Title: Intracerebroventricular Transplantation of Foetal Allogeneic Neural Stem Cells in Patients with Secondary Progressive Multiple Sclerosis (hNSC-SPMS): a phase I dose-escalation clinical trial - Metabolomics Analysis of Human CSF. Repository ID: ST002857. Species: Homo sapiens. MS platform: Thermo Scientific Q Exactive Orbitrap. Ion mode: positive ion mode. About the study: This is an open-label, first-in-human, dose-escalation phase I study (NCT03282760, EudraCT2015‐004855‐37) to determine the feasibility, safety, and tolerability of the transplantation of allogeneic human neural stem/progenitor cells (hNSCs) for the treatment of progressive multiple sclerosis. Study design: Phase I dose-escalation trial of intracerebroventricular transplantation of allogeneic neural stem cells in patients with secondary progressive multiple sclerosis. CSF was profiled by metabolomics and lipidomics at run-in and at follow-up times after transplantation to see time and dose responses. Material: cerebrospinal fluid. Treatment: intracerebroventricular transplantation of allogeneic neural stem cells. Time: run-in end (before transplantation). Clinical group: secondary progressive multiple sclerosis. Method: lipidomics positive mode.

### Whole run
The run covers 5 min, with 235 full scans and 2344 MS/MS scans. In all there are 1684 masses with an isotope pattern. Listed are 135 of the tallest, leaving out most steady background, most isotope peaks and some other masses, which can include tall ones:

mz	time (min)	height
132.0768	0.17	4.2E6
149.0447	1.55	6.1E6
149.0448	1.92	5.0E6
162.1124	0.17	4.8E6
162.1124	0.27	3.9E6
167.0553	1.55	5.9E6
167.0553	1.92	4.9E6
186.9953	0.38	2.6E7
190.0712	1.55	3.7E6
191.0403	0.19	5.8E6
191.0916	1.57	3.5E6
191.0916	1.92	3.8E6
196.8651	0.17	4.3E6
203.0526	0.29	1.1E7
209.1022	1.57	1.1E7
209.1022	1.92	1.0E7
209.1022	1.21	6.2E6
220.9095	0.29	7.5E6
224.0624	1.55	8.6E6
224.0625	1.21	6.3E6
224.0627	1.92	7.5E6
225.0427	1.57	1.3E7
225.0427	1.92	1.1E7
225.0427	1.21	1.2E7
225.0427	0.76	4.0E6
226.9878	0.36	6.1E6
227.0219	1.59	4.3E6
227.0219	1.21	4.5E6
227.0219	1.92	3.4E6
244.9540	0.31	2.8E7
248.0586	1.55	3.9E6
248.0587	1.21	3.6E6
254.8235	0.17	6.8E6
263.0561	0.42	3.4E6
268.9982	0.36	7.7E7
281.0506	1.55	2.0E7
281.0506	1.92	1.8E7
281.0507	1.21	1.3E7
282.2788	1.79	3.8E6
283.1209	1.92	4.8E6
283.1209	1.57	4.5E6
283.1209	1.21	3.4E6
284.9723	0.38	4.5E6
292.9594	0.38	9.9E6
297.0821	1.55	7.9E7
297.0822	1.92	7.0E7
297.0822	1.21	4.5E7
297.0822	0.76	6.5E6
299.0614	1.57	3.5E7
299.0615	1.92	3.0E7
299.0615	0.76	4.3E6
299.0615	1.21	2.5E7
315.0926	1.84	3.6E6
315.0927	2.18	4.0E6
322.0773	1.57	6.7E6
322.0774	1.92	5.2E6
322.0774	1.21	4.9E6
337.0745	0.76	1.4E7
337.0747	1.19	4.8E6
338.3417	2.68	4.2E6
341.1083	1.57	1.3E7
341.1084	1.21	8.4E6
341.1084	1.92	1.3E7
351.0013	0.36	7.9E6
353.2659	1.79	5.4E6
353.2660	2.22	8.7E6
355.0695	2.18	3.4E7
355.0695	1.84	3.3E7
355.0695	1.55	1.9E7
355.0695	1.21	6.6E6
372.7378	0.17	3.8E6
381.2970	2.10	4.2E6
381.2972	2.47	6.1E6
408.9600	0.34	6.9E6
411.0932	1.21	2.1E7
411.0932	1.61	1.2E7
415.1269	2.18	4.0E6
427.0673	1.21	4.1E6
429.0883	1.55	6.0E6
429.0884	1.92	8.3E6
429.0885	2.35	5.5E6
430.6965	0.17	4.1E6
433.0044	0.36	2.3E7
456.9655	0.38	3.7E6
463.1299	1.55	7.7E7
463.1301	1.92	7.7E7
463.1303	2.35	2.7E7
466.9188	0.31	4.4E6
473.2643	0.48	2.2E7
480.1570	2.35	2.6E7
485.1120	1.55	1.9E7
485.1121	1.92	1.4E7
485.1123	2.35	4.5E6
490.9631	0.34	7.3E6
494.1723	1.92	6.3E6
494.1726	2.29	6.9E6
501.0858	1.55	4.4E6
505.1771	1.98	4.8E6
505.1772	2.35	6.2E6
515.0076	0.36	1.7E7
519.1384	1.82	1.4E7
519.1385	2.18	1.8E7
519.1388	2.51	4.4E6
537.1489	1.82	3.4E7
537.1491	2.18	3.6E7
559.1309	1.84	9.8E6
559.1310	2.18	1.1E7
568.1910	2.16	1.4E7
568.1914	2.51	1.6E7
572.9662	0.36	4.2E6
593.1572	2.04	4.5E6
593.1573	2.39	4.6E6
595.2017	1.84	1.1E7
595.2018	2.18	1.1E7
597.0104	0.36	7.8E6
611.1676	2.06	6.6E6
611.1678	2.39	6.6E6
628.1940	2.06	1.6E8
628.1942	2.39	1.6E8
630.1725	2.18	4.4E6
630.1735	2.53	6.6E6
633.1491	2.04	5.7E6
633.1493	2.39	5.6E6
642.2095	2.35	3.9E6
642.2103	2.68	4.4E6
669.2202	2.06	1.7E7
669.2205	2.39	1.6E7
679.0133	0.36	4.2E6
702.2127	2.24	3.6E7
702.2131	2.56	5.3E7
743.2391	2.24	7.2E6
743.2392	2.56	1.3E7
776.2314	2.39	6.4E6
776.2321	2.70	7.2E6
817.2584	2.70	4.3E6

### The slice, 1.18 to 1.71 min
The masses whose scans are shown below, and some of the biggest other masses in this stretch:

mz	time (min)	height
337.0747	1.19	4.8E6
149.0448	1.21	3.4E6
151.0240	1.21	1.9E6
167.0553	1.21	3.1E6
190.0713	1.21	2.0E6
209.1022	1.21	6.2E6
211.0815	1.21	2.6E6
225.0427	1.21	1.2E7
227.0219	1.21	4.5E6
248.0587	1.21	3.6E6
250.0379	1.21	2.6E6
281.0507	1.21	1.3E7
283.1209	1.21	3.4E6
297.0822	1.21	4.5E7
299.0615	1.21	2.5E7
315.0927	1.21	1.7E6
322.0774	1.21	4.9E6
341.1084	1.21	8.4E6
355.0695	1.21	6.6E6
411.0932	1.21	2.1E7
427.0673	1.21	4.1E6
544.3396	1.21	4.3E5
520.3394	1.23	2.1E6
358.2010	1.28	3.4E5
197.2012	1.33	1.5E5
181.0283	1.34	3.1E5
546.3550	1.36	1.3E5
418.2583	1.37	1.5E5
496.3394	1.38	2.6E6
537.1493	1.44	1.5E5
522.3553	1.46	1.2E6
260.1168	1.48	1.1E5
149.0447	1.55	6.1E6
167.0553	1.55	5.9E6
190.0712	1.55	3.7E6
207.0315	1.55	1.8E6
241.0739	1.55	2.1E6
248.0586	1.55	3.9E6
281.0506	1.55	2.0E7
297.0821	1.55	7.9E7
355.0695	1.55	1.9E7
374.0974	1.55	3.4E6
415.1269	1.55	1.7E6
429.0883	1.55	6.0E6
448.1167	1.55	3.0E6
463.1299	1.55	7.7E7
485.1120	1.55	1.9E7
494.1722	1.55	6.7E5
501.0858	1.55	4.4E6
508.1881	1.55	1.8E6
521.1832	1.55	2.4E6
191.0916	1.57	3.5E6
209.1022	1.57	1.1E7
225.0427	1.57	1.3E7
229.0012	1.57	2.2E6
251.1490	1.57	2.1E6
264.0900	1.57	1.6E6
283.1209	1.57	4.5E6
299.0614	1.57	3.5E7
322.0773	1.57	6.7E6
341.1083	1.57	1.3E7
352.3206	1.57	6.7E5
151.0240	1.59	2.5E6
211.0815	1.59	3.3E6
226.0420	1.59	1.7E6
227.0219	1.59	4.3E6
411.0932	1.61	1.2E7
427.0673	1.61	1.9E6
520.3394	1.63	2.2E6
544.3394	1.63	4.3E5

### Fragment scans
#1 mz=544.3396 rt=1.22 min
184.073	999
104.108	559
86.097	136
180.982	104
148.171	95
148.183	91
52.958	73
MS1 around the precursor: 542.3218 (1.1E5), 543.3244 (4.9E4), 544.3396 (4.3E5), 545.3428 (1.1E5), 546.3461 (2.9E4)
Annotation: lysophosphatidylcholine; LPC 20:4; C28H50NO7P; [M+H]+. Double-bond position and branching are not determined.
Peak formulas, by exact mass: 86.097 C5H12N+; 104.108 C5H14NO+; 184.073 C5H15NO4P+

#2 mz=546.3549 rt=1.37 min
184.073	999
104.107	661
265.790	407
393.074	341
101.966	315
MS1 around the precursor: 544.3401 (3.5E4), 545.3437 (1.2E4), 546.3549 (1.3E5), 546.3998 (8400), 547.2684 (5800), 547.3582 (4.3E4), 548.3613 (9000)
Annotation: Lipid: LPC 20:3 (C28H52NO7P, [M+H]+).
Peak formulas, by exact mass: 104.107 C5H14NO+; 184.073 C5H15NO4P+

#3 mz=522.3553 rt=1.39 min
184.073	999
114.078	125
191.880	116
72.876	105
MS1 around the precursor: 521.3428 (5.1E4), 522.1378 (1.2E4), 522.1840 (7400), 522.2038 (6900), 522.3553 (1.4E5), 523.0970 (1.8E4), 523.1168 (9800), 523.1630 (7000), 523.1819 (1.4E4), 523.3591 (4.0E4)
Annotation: Composition C26H53NO7P+; not identified further. Confidence 0.96. Class: Glycerophospholipids.
Peak formulas, by exact mass: 184.073 C5H15NO4P+

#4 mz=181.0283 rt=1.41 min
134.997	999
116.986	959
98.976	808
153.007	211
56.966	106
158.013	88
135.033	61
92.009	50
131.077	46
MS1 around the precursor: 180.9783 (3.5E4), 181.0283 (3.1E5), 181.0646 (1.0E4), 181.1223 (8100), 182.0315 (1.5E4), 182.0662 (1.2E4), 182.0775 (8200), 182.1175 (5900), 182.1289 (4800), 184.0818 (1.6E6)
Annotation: Probably not a sample metabolite as such: calcium adduct ion, CaC6H9N2O2+. Confidence 0.89.

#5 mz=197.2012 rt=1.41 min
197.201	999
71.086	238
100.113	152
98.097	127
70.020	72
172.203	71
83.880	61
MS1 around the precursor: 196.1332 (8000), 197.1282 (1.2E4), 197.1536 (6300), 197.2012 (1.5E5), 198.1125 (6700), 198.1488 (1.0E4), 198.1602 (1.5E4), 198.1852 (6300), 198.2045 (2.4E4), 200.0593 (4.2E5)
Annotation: Tentative composition C12H25N2+. Confidence 0.81.
Peak formulas, by exact mass: 71.086 C5H11+; 98.097 C6H12N+ (loss of C6H13N); 100.113 C6H14N+ (loss of C6H11N); 197.201 C12H25N2+ (precursor)

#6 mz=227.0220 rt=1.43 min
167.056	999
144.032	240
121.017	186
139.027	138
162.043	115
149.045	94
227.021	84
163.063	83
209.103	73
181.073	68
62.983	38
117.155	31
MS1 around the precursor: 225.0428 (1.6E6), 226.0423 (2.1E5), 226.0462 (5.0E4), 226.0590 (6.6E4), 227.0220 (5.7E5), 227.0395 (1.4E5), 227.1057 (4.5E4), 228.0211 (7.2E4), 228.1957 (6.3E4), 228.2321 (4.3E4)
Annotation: Likely siloxane background ion. Confidence 0.95.

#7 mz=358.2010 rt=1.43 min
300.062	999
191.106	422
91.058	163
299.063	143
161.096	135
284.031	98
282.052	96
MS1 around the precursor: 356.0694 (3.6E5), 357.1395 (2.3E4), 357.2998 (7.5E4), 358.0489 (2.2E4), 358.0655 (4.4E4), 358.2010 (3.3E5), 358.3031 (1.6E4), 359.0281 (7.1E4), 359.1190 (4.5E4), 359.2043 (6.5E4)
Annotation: Tentative composition C21H28NO4+. Much of the strong signal is not assigned to this ion.

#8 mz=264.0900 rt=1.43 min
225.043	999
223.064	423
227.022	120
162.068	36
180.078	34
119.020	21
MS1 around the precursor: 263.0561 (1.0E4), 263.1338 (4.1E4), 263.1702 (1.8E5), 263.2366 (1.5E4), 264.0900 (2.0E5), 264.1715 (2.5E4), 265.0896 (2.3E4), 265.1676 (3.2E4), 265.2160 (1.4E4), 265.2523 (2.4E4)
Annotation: Likely siloxane background ion. Confidence 0.95.

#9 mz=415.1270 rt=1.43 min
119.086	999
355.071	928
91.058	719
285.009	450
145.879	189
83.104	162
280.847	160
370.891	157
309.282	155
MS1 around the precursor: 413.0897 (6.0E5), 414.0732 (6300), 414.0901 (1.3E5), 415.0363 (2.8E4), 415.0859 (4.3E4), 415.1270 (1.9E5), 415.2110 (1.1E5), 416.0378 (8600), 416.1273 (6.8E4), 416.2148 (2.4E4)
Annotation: Likely siloxane background ion. Confidence 0.95.

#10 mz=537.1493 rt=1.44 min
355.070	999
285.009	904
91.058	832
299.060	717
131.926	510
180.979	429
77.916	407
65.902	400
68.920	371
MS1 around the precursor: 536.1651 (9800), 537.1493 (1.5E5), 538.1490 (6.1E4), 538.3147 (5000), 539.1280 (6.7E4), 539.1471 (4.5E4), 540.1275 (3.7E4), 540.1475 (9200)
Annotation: Likely siloxane background ion. Confidence 0.95.

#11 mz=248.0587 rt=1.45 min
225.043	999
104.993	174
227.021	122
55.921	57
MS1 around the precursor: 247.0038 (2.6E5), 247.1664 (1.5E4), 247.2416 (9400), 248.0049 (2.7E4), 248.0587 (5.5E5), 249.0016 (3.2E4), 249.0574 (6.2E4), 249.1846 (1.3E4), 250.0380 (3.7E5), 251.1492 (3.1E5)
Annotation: Likely siloxane background ion. Confidence 0.95.

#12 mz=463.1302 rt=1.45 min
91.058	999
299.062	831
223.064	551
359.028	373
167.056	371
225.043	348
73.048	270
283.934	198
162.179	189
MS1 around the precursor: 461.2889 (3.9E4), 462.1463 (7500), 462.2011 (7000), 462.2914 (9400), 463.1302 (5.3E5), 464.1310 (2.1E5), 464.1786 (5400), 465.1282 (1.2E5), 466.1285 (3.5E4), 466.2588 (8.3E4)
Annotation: Likely siloxane background ion. Confidence 0.90.

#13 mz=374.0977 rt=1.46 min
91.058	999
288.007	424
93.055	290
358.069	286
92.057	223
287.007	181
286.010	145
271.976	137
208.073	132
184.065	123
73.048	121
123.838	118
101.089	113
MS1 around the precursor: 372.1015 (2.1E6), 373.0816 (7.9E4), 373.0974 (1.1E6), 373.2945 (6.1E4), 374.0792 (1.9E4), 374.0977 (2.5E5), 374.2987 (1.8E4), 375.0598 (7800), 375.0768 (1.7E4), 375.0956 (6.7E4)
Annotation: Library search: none. Tentative formulas, best first: C15H18F2N3O4S+ 0.67. If right, neutral C15H17F2N3O4S, [M+H]+. Assuming C15H18F2N3O4S+: peaks explained: 358.069 C14H14F2N3O4S+, 286.010 C10H6F2N3O3S+, 184.065 C5H14NO4S+, 93.055 C3H9O3+, 91.058 C4H11S+.

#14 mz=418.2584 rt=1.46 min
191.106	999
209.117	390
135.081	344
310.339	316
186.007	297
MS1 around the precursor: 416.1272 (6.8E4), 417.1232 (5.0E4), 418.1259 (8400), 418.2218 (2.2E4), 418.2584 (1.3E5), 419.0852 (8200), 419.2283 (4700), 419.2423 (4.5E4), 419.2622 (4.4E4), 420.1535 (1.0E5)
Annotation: C24H36NO5+; most likely C24H32O5 as [M+NH4]+. No structure assigned. A better scan would help confirm this. Confidence 0.75.
Peak formulas, by exact mass: 135.081 C9H11O+; 191.106 C12H15O2+; 209.117 C12H17O3+
Structure candidates for C24H32O5 [M+NH4]+, most likely first: 0.35 CCCOCC(O)COc1ccc(C(C)(C)c2ccc(OCC3CO3)cc2)cc1; 0.65 none of these

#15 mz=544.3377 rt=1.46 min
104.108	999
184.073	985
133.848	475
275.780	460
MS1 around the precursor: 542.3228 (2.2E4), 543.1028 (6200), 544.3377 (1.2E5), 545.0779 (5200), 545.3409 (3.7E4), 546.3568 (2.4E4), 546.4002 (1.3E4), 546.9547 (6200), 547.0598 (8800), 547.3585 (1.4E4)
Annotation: Tentative composition C26H52NNaO7P+. Confidence 0.74.
Peak formulas, by exact mass: 104.108 C5H14NO+

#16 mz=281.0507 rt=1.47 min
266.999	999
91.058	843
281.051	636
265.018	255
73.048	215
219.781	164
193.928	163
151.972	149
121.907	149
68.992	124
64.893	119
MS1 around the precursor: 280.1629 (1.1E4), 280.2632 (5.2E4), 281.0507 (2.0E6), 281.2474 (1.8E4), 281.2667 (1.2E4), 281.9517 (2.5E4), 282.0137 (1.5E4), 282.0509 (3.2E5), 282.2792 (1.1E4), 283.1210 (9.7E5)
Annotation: Likely siloxane background ion. Confidence 0.95.

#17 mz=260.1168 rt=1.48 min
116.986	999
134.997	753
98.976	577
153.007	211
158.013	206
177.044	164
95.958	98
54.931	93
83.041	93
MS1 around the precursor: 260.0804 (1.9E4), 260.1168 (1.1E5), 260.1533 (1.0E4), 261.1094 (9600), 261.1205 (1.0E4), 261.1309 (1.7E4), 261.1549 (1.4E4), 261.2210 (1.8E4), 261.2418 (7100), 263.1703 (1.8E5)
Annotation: Probably not a sample metabolite as such: calcium adduct ion, CaC10H22NO4+. Confidence 0.93.

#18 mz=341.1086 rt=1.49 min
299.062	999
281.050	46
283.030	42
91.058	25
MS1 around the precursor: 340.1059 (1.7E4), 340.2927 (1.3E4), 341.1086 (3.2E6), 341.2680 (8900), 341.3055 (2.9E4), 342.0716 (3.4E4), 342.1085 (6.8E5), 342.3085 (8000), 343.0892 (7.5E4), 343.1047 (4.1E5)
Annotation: Likely siloxane background ion. Confidence 0.95.

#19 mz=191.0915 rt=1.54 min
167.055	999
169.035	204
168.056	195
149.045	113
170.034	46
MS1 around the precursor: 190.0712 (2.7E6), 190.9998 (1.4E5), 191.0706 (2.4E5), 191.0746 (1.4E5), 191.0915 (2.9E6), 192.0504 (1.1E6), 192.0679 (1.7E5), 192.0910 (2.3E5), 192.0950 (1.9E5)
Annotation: Likely siloxane background ion. Confidence 0.95.

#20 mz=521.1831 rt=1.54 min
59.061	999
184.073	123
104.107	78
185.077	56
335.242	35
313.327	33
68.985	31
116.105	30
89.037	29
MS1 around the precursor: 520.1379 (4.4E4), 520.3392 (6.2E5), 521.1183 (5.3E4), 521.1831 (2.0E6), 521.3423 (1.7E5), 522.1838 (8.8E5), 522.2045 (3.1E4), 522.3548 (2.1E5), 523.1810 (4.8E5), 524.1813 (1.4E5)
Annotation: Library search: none. No confident formula.

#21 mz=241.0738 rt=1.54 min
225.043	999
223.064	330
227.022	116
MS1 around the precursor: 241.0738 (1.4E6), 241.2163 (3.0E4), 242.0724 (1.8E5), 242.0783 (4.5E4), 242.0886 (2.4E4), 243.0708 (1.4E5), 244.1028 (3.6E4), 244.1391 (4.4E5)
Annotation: Likely siloxane background ion. Confidence 0.95.

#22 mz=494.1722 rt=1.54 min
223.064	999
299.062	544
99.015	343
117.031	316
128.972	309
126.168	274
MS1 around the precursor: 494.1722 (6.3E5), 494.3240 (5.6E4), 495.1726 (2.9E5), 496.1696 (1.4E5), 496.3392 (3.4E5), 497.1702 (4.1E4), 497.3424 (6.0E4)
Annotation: Likely siloxane background ion. A better scan would help confirm this. Confidence 0.93.

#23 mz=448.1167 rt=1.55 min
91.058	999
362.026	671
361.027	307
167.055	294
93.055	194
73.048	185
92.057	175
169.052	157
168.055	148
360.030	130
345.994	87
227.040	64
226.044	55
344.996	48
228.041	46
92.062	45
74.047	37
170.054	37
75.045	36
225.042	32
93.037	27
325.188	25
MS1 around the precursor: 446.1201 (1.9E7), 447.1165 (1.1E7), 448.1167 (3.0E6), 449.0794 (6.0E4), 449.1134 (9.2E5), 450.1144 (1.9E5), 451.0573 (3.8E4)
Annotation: Likely metal adduct ion. Confidence 0.54.

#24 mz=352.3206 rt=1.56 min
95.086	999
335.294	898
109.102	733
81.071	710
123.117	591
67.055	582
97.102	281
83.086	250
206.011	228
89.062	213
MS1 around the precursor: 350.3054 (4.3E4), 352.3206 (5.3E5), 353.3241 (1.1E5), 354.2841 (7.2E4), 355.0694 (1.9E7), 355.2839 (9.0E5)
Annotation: C22H42NO2+; most likely C22H38O2 as [M+NH4]+. No structure assigned. Confidence 0.87. Class: Fatty Acyls.
Peak formulas, by exact mass: 67.055 C5H7+; 81.071 C6H9+; 83.086 C6H11+; 95.086 C7H11+; 97.102 C7H13+; 109.102 C8H13+; 123.117 C9H15+; 335.294 C22H39O2+ (loss of NH3)

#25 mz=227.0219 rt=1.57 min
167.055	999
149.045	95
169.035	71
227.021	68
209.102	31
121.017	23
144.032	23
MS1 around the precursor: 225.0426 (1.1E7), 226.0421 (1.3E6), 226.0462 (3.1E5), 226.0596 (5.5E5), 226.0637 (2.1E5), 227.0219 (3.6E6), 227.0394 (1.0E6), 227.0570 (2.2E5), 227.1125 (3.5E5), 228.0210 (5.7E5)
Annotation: Likely siloxane background ion. Confidence 0.95.

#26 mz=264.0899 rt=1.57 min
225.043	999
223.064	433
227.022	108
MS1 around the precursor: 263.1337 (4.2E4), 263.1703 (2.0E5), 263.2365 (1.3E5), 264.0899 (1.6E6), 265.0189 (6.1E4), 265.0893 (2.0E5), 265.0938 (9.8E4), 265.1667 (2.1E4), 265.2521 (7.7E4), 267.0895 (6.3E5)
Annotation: Likely siloxane background ion. Confidence 0.95.

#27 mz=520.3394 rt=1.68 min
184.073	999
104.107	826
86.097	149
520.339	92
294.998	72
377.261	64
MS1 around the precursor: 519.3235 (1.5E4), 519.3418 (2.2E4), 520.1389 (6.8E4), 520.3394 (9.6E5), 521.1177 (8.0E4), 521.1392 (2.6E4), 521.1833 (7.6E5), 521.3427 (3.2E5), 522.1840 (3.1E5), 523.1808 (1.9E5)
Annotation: Fragments are those of a lysophosphatidylcholine. Mass fits LPC 18:2, C26H50NO7P, as [M+H]+.
Peak formulas, by exact mass: 86.097 C5H12N+; 104.107 C5H14NO+; 184.073 C5H15NO4P+; 520.339 C26H51NO7P+ (precursor)

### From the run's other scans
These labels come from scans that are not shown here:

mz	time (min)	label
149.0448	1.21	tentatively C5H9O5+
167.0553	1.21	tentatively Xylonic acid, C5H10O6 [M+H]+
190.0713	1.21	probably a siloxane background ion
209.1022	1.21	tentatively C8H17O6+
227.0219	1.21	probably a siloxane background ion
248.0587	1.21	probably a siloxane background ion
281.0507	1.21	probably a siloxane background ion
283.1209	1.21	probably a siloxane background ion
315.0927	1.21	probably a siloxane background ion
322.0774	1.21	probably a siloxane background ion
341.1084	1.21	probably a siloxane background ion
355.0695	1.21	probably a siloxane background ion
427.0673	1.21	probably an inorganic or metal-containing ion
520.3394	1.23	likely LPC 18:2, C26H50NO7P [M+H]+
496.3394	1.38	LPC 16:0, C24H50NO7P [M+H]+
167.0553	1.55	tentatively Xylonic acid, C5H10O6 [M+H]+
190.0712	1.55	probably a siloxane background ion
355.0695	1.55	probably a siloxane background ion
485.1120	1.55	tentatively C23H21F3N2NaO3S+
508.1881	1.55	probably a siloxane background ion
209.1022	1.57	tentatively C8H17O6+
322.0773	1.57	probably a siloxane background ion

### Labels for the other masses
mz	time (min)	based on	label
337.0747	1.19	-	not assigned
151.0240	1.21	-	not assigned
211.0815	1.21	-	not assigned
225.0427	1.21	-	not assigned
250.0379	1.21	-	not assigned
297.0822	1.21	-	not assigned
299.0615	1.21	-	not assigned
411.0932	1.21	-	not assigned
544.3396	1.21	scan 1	LPC 20:4, C28H50NO7P [M+H]+
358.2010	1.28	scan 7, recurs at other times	tentatively C21H28NO4+ (the spectrum may be mixed) (perhaps background, or a peak's tail)
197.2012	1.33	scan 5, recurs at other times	tentatively C12H25N2+ (perhaps background, or a peak's tail)
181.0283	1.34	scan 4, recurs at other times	probably a calcium adduct ion (perhaps background, or a peak's tail)
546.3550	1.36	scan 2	LPC 20:3, C28H52NO7P [M+H]+
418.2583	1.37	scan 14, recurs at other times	probably C24H32O5 [M+NH4]+ (perhaps background, or a peak's tail)
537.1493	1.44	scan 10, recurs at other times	probably a siloxane background ion (perhaps background, or a peak's tail)
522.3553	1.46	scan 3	C26H53NO7P+
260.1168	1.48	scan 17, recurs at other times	probably a calcium adduct ion (perhaps background, or a peak's tail)
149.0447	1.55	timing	probably [M+H-H2O]+ of the molecule that gives 167.0553 (tentatively Xylonic acid)
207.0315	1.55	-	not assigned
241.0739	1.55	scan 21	probably a siloxane background ion
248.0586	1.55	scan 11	probably a siloxane background ion
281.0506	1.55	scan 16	probably a siloxane background ion
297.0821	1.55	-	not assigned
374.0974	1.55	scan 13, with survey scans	probably an isotope peak of 371.1008
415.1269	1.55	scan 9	probably a siloxane background ion
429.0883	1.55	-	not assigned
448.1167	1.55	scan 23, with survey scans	probably an isotope peak of 445.1194
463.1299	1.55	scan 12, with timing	probably [M+H]+ of the molecule that gives 485.1120 (tentatively C23H21F3N2O3S)
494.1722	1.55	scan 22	probably a siloxane background ion
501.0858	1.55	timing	probably [M+K]+ of the molecule that gives 485.1120 (tentatively C23H21F3N2O3S)
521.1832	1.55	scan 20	not assigned
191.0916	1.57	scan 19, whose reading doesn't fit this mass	not assigned
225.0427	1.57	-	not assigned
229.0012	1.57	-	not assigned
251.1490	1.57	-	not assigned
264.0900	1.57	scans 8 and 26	probably a siloxane background ion
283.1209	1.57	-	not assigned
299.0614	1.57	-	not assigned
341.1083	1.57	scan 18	probably a siloxane background ion
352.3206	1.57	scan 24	probably C22H38O2 [M+NH4]+
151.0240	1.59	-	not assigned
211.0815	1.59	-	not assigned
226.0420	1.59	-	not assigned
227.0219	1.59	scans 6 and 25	probably a siloxane background ion
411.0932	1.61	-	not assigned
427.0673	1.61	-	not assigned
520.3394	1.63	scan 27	LPC 18:2, C26H50NO7P [M+H]+
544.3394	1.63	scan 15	tentatively C26H52NNaO7P+

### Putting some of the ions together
- At 1.55 min, 2 masses probably come from one molecule, tentatively Xylonic acid (C5H10O6): 167.0553 [M+H]+ and 149.0447 [M+H-H2O]+.
- At 1.55 min, 3 masses probably come from one molecule, C23H21F3N2O3S: 485.1120 [M+Na]+, 463.1299 [M+H]+ and 501.0858 [M+K]+.